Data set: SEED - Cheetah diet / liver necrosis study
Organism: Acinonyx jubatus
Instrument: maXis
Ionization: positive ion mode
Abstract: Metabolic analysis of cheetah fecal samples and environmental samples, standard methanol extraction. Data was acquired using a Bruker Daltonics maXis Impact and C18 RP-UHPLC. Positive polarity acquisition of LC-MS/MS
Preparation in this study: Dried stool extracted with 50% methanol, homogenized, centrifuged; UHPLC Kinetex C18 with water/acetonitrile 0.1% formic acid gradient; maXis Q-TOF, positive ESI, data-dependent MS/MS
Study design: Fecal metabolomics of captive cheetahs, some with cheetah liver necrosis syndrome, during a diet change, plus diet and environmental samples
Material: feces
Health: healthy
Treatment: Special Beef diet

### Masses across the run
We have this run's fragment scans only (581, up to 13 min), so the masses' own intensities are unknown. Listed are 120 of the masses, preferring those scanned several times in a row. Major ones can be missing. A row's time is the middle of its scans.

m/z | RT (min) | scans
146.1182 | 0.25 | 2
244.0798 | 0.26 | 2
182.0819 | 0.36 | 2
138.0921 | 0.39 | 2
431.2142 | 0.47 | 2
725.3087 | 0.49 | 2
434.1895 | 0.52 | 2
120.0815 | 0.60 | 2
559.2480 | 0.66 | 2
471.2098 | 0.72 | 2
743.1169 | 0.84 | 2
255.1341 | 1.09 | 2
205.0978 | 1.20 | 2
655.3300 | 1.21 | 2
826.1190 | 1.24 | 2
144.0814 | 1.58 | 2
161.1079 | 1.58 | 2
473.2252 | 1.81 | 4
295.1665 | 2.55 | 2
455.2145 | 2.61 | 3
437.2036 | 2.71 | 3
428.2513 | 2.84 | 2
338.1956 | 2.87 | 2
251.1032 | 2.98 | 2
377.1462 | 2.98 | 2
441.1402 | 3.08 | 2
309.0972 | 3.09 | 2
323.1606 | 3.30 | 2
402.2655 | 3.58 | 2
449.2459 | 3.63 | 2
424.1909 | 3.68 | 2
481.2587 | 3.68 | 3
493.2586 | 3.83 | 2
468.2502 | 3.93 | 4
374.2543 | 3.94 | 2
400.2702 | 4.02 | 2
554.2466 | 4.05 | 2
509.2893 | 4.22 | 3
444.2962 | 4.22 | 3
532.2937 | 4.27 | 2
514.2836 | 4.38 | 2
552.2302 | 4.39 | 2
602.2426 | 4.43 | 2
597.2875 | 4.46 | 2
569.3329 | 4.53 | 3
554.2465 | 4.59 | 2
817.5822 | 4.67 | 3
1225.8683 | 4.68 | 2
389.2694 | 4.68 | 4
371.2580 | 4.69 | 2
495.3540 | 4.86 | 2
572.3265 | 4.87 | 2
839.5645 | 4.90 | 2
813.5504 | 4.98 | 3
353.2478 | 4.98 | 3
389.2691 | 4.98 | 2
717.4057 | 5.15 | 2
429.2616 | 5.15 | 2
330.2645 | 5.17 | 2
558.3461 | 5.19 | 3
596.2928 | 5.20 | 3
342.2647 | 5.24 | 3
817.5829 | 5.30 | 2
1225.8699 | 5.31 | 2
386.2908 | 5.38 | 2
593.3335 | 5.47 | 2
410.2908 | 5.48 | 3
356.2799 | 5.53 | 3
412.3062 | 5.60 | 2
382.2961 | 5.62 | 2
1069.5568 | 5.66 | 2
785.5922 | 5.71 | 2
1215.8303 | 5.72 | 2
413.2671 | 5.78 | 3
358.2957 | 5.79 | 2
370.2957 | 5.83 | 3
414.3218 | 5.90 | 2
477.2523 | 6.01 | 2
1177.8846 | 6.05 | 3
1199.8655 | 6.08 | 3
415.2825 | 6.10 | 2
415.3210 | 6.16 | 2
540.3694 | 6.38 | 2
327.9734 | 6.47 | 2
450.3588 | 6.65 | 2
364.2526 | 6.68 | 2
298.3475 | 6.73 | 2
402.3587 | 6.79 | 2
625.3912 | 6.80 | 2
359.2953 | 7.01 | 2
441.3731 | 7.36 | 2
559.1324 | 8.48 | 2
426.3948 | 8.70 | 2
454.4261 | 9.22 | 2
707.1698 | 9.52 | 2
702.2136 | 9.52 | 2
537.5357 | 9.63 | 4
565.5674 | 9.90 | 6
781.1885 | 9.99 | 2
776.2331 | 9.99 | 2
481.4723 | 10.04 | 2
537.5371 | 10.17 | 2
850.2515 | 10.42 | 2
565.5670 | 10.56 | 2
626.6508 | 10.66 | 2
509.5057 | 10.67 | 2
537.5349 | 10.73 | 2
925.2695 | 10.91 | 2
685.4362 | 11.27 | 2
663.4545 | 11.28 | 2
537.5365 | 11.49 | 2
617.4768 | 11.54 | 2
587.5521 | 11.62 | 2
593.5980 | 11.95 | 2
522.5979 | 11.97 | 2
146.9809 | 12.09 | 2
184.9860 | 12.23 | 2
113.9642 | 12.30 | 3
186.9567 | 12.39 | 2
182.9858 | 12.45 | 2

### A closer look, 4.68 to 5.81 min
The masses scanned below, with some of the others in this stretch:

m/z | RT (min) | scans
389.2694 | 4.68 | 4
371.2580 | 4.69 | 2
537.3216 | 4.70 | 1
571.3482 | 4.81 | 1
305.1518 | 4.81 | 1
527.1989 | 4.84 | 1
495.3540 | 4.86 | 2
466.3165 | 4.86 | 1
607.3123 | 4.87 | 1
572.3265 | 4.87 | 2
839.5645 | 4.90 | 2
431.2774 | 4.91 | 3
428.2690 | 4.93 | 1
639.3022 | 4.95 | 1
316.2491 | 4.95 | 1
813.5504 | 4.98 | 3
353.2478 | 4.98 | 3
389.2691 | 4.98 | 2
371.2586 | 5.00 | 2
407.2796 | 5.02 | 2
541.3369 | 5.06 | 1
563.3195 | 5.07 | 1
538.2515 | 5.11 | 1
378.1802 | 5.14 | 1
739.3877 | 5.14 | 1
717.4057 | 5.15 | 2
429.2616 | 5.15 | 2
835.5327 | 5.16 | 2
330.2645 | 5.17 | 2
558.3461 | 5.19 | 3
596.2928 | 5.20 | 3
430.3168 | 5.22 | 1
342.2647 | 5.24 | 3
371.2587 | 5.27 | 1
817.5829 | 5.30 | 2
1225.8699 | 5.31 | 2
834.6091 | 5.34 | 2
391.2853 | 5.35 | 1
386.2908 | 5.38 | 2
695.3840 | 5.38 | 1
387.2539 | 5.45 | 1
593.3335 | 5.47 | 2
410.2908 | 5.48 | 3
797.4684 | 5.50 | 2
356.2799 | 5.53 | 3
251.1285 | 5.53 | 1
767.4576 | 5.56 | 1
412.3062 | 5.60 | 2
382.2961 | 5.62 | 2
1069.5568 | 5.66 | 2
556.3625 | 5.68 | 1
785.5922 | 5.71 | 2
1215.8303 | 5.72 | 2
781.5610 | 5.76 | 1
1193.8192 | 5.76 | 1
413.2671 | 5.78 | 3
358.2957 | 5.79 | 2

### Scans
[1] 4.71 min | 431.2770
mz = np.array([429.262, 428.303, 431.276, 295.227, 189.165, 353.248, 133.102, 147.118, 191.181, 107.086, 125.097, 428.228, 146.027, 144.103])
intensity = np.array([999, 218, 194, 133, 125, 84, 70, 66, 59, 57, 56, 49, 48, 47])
Ion formula C26H39O5+; adduct and structure open. Possibly formed in the source.

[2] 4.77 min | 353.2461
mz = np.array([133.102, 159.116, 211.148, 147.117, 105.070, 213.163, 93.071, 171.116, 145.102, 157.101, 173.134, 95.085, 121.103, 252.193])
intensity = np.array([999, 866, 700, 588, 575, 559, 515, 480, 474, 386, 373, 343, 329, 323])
Tentative composition C24H33O2+. A better scan would help confirm this.
Peaks:
- 211.148 C16H19+
- 157.101 C12H13+
- 147.117 C11H15+
- 145.102 C11H13+
- 133.102 C10H13+
- 105.070 C8H9+
- 95.085 C7H11+
- 93.071 C7H9+

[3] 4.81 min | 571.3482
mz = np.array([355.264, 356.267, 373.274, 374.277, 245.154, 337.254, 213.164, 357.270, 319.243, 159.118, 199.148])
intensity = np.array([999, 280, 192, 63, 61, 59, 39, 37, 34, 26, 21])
Ion formula C30H51O10+; adduct and structure open. Much of the strong signal is not assigned to this ion.

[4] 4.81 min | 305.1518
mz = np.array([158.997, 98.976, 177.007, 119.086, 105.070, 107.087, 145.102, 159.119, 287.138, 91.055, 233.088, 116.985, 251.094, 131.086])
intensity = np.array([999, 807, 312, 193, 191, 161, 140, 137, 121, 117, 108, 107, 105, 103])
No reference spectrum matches. Formula: undetermined. Small ions: 145.102 C11H13+, 131.086 C10H11+, 119.086 C9H11+, 105.070 C8H9+, 91.055 C7H7+.

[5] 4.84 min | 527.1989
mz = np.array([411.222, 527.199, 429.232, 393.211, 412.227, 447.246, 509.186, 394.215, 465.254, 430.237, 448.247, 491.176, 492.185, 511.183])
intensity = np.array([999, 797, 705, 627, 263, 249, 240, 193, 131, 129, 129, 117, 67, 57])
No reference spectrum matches. Formula candidates: C23H35N4O6S2+, score 0.11.

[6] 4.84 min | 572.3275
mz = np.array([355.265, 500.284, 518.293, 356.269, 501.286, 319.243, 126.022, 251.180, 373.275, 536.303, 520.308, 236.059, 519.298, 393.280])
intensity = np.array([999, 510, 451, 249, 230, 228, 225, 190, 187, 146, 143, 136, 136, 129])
Ion formula C29H50NO8S+; adduct and structure open. Class: Steroids and steroid derivatives. A better scan would help confirm this.
Peaks:
- 536.303 C29H46NO6S+
- 500.284 C29H42NO4S+
- 393.280 C27H37O2+
- 373.275 C24H37O3+
- 355.265 C24H35O2+
- 251.180 C19H23+
- 236.059 C8H14NO5S+
- 126.022 C2H8NO3S+

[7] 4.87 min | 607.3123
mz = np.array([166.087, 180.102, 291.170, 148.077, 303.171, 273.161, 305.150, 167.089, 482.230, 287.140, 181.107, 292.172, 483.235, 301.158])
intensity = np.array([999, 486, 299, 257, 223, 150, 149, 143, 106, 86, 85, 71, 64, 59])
Tentative composition C33H43N4O7+. Class: Tetrapyrroles and derivatives.
Peaks:
- 482.230 C26H32N3O6+
- 305.150 C16H21N2O4+
- 303.171 C17H23N2O3+
- 301.158 C17H21N2O3+
- 291.170 C16H23N2O3+
- 287.140 C16H19N2O3+
- 273.161 C16H21N2O2+
- 180.102 C10H14NO2+
- 166.087 C9H12NO2+
- 148.077 C9H10NO+

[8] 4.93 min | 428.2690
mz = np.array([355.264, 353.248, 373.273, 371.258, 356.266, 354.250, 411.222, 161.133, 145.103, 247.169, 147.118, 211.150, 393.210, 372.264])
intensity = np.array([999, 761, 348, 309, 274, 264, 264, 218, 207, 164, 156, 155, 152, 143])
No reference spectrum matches. Formula: undetermined. Small ions: 161.133 C12H17+, 147.118 C11H15+, 145.103 C11H13+.

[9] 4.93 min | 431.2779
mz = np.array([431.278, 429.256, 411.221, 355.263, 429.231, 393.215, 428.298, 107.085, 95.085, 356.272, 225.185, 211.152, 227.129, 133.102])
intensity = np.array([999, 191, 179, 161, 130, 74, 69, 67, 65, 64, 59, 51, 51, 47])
Tentative composition C24H40NaO5+.

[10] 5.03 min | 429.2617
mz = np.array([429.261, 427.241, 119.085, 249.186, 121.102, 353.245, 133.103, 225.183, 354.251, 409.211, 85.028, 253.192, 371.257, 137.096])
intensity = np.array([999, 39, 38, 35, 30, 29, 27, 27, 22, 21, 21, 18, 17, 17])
Tentative composition C24H38NaO5+.

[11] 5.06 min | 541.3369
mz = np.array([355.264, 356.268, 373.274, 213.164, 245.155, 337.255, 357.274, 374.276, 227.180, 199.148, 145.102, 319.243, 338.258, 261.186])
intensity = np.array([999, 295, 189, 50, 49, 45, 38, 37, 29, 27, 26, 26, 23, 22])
C29H49O9+; most likely C29H48O9 as [M+H]+. No structure assigned. Much of the strong signal is not assigned to this ion.

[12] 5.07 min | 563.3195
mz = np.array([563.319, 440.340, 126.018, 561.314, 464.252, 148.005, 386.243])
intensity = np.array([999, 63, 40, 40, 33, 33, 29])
Appears at about the same time as scan 11, and together they fit one molecule, C29H48O9, as [M+H]+ there and [M+Na]+ here. So this ion is probably C29H48NaO9+.

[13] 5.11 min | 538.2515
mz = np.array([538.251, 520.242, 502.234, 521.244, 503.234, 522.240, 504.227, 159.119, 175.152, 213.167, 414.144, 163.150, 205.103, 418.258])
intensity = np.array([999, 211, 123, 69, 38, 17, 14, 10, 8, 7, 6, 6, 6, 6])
Tentative composition C30H34F2N3O4+. A better scan would help confirm this.
Ranked candidates for C30H33F2N3O4 [M+H]+:
- 0.23 CC(C)(O)c1ccc(CN2CCC(c3ccc4ncc(C5CCC(=O)NC5=O)cc4c3F)C(C)(O)C2)cc1F
- 0.05 Cc1cccc(C(F)F)c1Oc1ccc(C(C)(C)O)cc1-c1cn(C)c(=O)c2[nH]c(C(=O)NC(C)(C)C)cc12
- 0.72 none of these
Peaks:
- 538.251 C30H34F2N3O4+ precursor
- 520.242 C30H32F2N3O3+
- 503.234 C30H32FN2O4+
- 502.234 C30H30F2N3O2+
- 159.119 C9H16FO+

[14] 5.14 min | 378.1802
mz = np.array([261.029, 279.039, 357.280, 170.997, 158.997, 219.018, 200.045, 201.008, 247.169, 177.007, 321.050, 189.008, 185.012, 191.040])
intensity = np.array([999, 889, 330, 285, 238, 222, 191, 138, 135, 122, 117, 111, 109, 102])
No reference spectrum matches. Formula: undetermined.

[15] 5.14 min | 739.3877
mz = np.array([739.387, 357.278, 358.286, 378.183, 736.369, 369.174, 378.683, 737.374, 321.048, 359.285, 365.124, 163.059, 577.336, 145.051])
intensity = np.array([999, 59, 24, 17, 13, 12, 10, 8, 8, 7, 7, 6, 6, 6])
Tentative composition C36H60NaO14+.
Peaks:
- 739.387 C36H60NaO14+ precursor
- 577.336 C30H50NaO9+
- 321.048 C11H13O11+
- 145.051 C6H9O4+

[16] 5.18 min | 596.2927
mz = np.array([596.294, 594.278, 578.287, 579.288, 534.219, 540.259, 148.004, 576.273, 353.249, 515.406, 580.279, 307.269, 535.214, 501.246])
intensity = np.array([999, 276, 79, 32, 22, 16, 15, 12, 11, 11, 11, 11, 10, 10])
Tentative composition C26H46NO14+. A better scan would help confirm this.

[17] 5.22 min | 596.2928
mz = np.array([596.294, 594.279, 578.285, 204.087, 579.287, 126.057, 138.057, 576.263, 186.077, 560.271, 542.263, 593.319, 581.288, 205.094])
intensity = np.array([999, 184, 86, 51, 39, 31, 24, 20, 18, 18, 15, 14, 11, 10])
Tentative composition C26H46NO14+. A better scan would help confirm this.

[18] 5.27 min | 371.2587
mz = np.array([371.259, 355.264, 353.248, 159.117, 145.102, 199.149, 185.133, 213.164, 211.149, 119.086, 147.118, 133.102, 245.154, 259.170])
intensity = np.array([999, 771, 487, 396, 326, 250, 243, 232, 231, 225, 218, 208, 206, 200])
Ion formula C24H35O3+; adduct and structure open. Class: Steroids and steroid derivatives.
Peaks:
- 371.259 C24H35O3+ precursor
- 353.248 C24H33O2+
- 259.170 C17H23O2+
- 245.154 C16H21O2+
- 213.164 C16H21+
- 211.149 C16H19+
- 199.149 C15H19+
- 185.133 C14H17+
- 159.117 C12H15+
- 147.118 C11H15+
- 145.102 C11H13+
- 133.102 C10H13+
- 119.086 C9H11+

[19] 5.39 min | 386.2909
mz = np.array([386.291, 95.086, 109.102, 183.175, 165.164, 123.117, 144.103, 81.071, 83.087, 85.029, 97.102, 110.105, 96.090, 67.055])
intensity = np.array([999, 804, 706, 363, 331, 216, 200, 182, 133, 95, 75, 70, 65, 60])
C21H40NO5+; most likely C21H39NO5 as [M+H]+. No structure assigned.
Peaks:
- 386.291 C21H40NO5+ precursor
- 183.175 C12H23O+
- 165.164 C12H21+
- 144.103 C7H14NO2+
- 123.117 C9H15+
- 109.102 C8H13+
- 97.102 C7H13+
- 95.086 C7H11+
- 85.029 C4H5O2+
- 83.087 C6H11+
- 81.071 C6H9+
- 67.055 C5H7+

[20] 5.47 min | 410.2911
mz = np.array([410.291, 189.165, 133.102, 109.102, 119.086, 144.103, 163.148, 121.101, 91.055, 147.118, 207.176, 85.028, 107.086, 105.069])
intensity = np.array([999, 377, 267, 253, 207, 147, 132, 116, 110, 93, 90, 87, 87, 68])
C23H40NO5+; most likely C23H39NO5 as [M+H]+. No structure assigned.
Peaks:
- 410.291 C23H40NO5+ precursor
- 207.176 C14H23O+
- 189.165 C14H21+
- 163.148 C12H19+
- 147.118 C11H15+
- 144.103 C7H14NO2+
- 133.102 C10H13+
- 121.101 C9H13+
- 119.086 C9H11+
- 109.102 C8H13+
- 107.086 C8H11+
- 91.055 C7H7+
- 85.028 C4H5O2+

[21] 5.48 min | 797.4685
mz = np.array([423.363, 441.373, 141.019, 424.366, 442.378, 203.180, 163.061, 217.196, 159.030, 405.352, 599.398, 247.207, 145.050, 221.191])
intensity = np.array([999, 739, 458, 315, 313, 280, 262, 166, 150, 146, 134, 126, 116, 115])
Tentatively Soyasaponin III, CC1(C)CC(O)C2(C)CCC3(C)C(=CCC4C5(C)CCC(OC6OC(C(=O)O)C(O)C(O)C6OC6OC(CO)C(O)C(O)C6O)C(C)(CO)C5CCC43C)C2C1 or a related isomer (C42H68O14, [M+H]+). Class: Prenol lipids.
Peaks:
- 599.398 C36H55O7+
- 441.373 C30H49O2+
- 423.363 C30H47O+
- 405.352 C30H45+
- 247.207 C17H27O+
- 221.191 C15H25O+
- 217.196 C16H25+
- 203.180 C15H23+
- 163.061 C6H11O5+
- 159.030 C6H7O5+
- 145.050 C6H9O4+
- 141.019 C6H5O4+

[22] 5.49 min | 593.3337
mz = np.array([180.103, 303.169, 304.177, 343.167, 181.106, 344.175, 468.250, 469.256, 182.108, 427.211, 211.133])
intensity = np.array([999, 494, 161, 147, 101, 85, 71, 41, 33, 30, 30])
[M+H]+ of C33H44N4O6; best candidate, uncertain: Urobilinogen, CCC1=C(C)C(Cc2[nH]c(Cc3[nH]c(CC4NC(=O)C(C)=C4CC)c(C)c3CCC(=O)O)c(CCC(=O)O)c2C)NC1=O. Class: Tetrapyrroles and derivatives.
Ranked candidates for C33H44N4O6 [M+H]+:
- 0.64 Urobilinogen, CCC1=C(C)C(Cc2[nH]c(Cc3[nH]c(CC4NC(=O)C(C)=C4CC)c(C)c3CCC(=O)O)c(CCC(=O)O)c2C)NC1=O
- 0.06 CCC1=C(C)C(Cc2[nH]c(Cc3[nH]c(CC4NC(=O)C(CC)=C4C)c(C)c3CCC(=O)O)c(CCC(=O)O)c2C)NC1=O
- 0.30 none of these
Peaks:
- 468.250 C26H34N3O5+
- 343.167 C19H23N2O4+
- 304.177 C14H26NO6+
- 180.103 C10H14NO2+

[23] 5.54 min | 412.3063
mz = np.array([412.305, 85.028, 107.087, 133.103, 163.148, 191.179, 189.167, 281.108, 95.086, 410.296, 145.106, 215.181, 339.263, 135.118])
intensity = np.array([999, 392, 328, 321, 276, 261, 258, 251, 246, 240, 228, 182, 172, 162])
Tentative composition C23H42NO5+.

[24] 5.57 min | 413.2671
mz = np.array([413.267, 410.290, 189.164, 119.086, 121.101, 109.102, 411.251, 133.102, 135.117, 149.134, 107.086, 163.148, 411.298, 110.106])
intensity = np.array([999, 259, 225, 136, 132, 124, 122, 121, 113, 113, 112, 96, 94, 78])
Ion formula C24H38NaO4+; adduct and structure open. A better scan would help confirm this.
Peaks:
- 413.267 C24H38NaO4+ precursor
- 189.164 C14H21+
- 163.148 C12H19+
- 149.134 C11H17+
- 135.117 C10H15+
- 133.102 C10H13+
- 121.101 C9H13+
- 119.086 C9H11+
- 109.102 C8H13+
- 107.086 C8H11+

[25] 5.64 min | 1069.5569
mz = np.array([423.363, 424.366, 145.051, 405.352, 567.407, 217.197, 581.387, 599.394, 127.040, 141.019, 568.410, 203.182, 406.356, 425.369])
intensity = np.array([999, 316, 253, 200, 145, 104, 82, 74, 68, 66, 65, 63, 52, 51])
Likely Soyasaponin bg, CC1=C(O)C(=O)CC(OC2CC(C)(C)CC3C4=CCC5C6(C)CCC(OC7OC(C(=O)O)C(O)C(O)C7OC7OC(CO)C(O)C(O)C7OC7OC(C)C(O)C(O)C7O)C(C)(CO)C6CCC5(C)C4(C)CCC23C)O1 or a close isomer (C54H84O21, [M+H]+).
Peaks:
- 599.394 C36H55O7+
- 423.363 C30H47O+
- 405.352 C30H45+
- 217.197 C16H25+
- 145.051 C6H9O4+
- 141.019 C6H5O4+
- 127.040 C6H7O3+

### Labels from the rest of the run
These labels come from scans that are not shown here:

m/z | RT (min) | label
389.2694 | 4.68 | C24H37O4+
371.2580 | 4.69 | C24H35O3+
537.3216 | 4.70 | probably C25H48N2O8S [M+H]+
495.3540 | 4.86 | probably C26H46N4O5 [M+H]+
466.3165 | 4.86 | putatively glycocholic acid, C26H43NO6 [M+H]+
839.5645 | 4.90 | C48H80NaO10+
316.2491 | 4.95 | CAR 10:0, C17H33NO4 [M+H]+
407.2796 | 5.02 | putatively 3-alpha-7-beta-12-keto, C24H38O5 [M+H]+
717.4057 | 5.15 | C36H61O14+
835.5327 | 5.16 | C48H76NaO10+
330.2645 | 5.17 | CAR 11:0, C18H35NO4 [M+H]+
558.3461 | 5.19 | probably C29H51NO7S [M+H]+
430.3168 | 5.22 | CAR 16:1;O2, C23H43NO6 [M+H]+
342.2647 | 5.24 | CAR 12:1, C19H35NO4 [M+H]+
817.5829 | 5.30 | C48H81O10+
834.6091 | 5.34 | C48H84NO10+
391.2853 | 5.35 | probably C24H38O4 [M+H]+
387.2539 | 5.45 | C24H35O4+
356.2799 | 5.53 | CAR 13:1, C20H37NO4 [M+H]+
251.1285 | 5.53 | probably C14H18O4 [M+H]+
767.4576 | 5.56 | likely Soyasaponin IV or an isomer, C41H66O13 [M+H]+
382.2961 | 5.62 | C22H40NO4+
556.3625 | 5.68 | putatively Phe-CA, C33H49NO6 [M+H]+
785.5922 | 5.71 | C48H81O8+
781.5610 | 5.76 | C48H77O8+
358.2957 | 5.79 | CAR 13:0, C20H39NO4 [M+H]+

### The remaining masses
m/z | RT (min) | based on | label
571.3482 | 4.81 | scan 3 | probably C30H51O10+ (the spectrum may be mixed)
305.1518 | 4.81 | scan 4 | unknown
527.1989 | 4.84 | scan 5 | unknown
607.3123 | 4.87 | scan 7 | tentatively C33H43N4O7+
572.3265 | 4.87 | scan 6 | probably C29H50NO8S+
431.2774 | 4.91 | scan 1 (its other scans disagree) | probably C26H39O5+
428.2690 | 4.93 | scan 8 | unknown
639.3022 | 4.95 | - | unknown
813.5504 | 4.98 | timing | probably [2M+H]+ of the molecule that gives 407.2796 (putatively 3-alpha-7-beta-12-keto)
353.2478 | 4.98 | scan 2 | tentatively C24H33O2+
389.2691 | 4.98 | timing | probably [M+H-H2O]+ of the molecule that gives 407.2796 (putatively 3-alpha-7-beta-12-keto)
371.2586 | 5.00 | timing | probably [M+H-2H2O]+ of the molecule that gives 407.2796 (putatively 3-alpha-7-beta-12-keto)
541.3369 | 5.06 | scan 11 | probably C29H48O9 [M+H]+ (the spectrum may be mixed)
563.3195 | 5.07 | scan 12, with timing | probably [M+Na]+ of the molecule that gives 541.3369 (C29H48O9)
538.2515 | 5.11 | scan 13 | tentatively C30H34F2N3O4+
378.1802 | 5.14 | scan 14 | unknown
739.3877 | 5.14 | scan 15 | tentatively C36H60NaO14+
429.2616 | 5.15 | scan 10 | tentatively C24H38NaO5+
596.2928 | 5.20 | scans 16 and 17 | tentatively C26H46NO14+
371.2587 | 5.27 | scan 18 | C24H35O3+
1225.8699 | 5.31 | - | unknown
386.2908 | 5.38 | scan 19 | probably C21H39NO5 [M+H]+
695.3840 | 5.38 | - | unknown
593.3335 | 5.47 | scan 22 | tentatively Urobilinogen, C33H44N4O6 [M+H]+
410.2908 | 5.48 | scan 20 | probably C23H39NO5 [M+H]+
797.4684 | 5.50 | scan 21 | tentatively Soyasaponin III or an isomer, C42H68O14 [M+H]+
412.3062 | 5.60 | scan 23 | tentatively C23H42NO5+
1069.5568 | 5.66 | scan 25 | likely Soyasaponin bg or an isomer, C54H84O21 [M+H]+
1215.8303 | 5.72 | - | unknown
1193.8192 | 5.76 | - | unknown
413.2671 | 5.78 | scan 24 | probably C24H38NaO4+

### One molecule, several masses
- At 5.02 min, 4 masses probably come from one molecule, putatively 3-alpha-7-beta-12-keto (C24H38O5): 407.2796 [M+H]+, 389.2691 [M+H-H2O]+, 371.2586 [M+H-2H2O]+ and 813.5504 [2M+H]+.
- At 5.06 min, 2 masses probably come from one molecule, C29H48O9: 541.3369 [M+H]+ and 563.3195 [M+Na]+.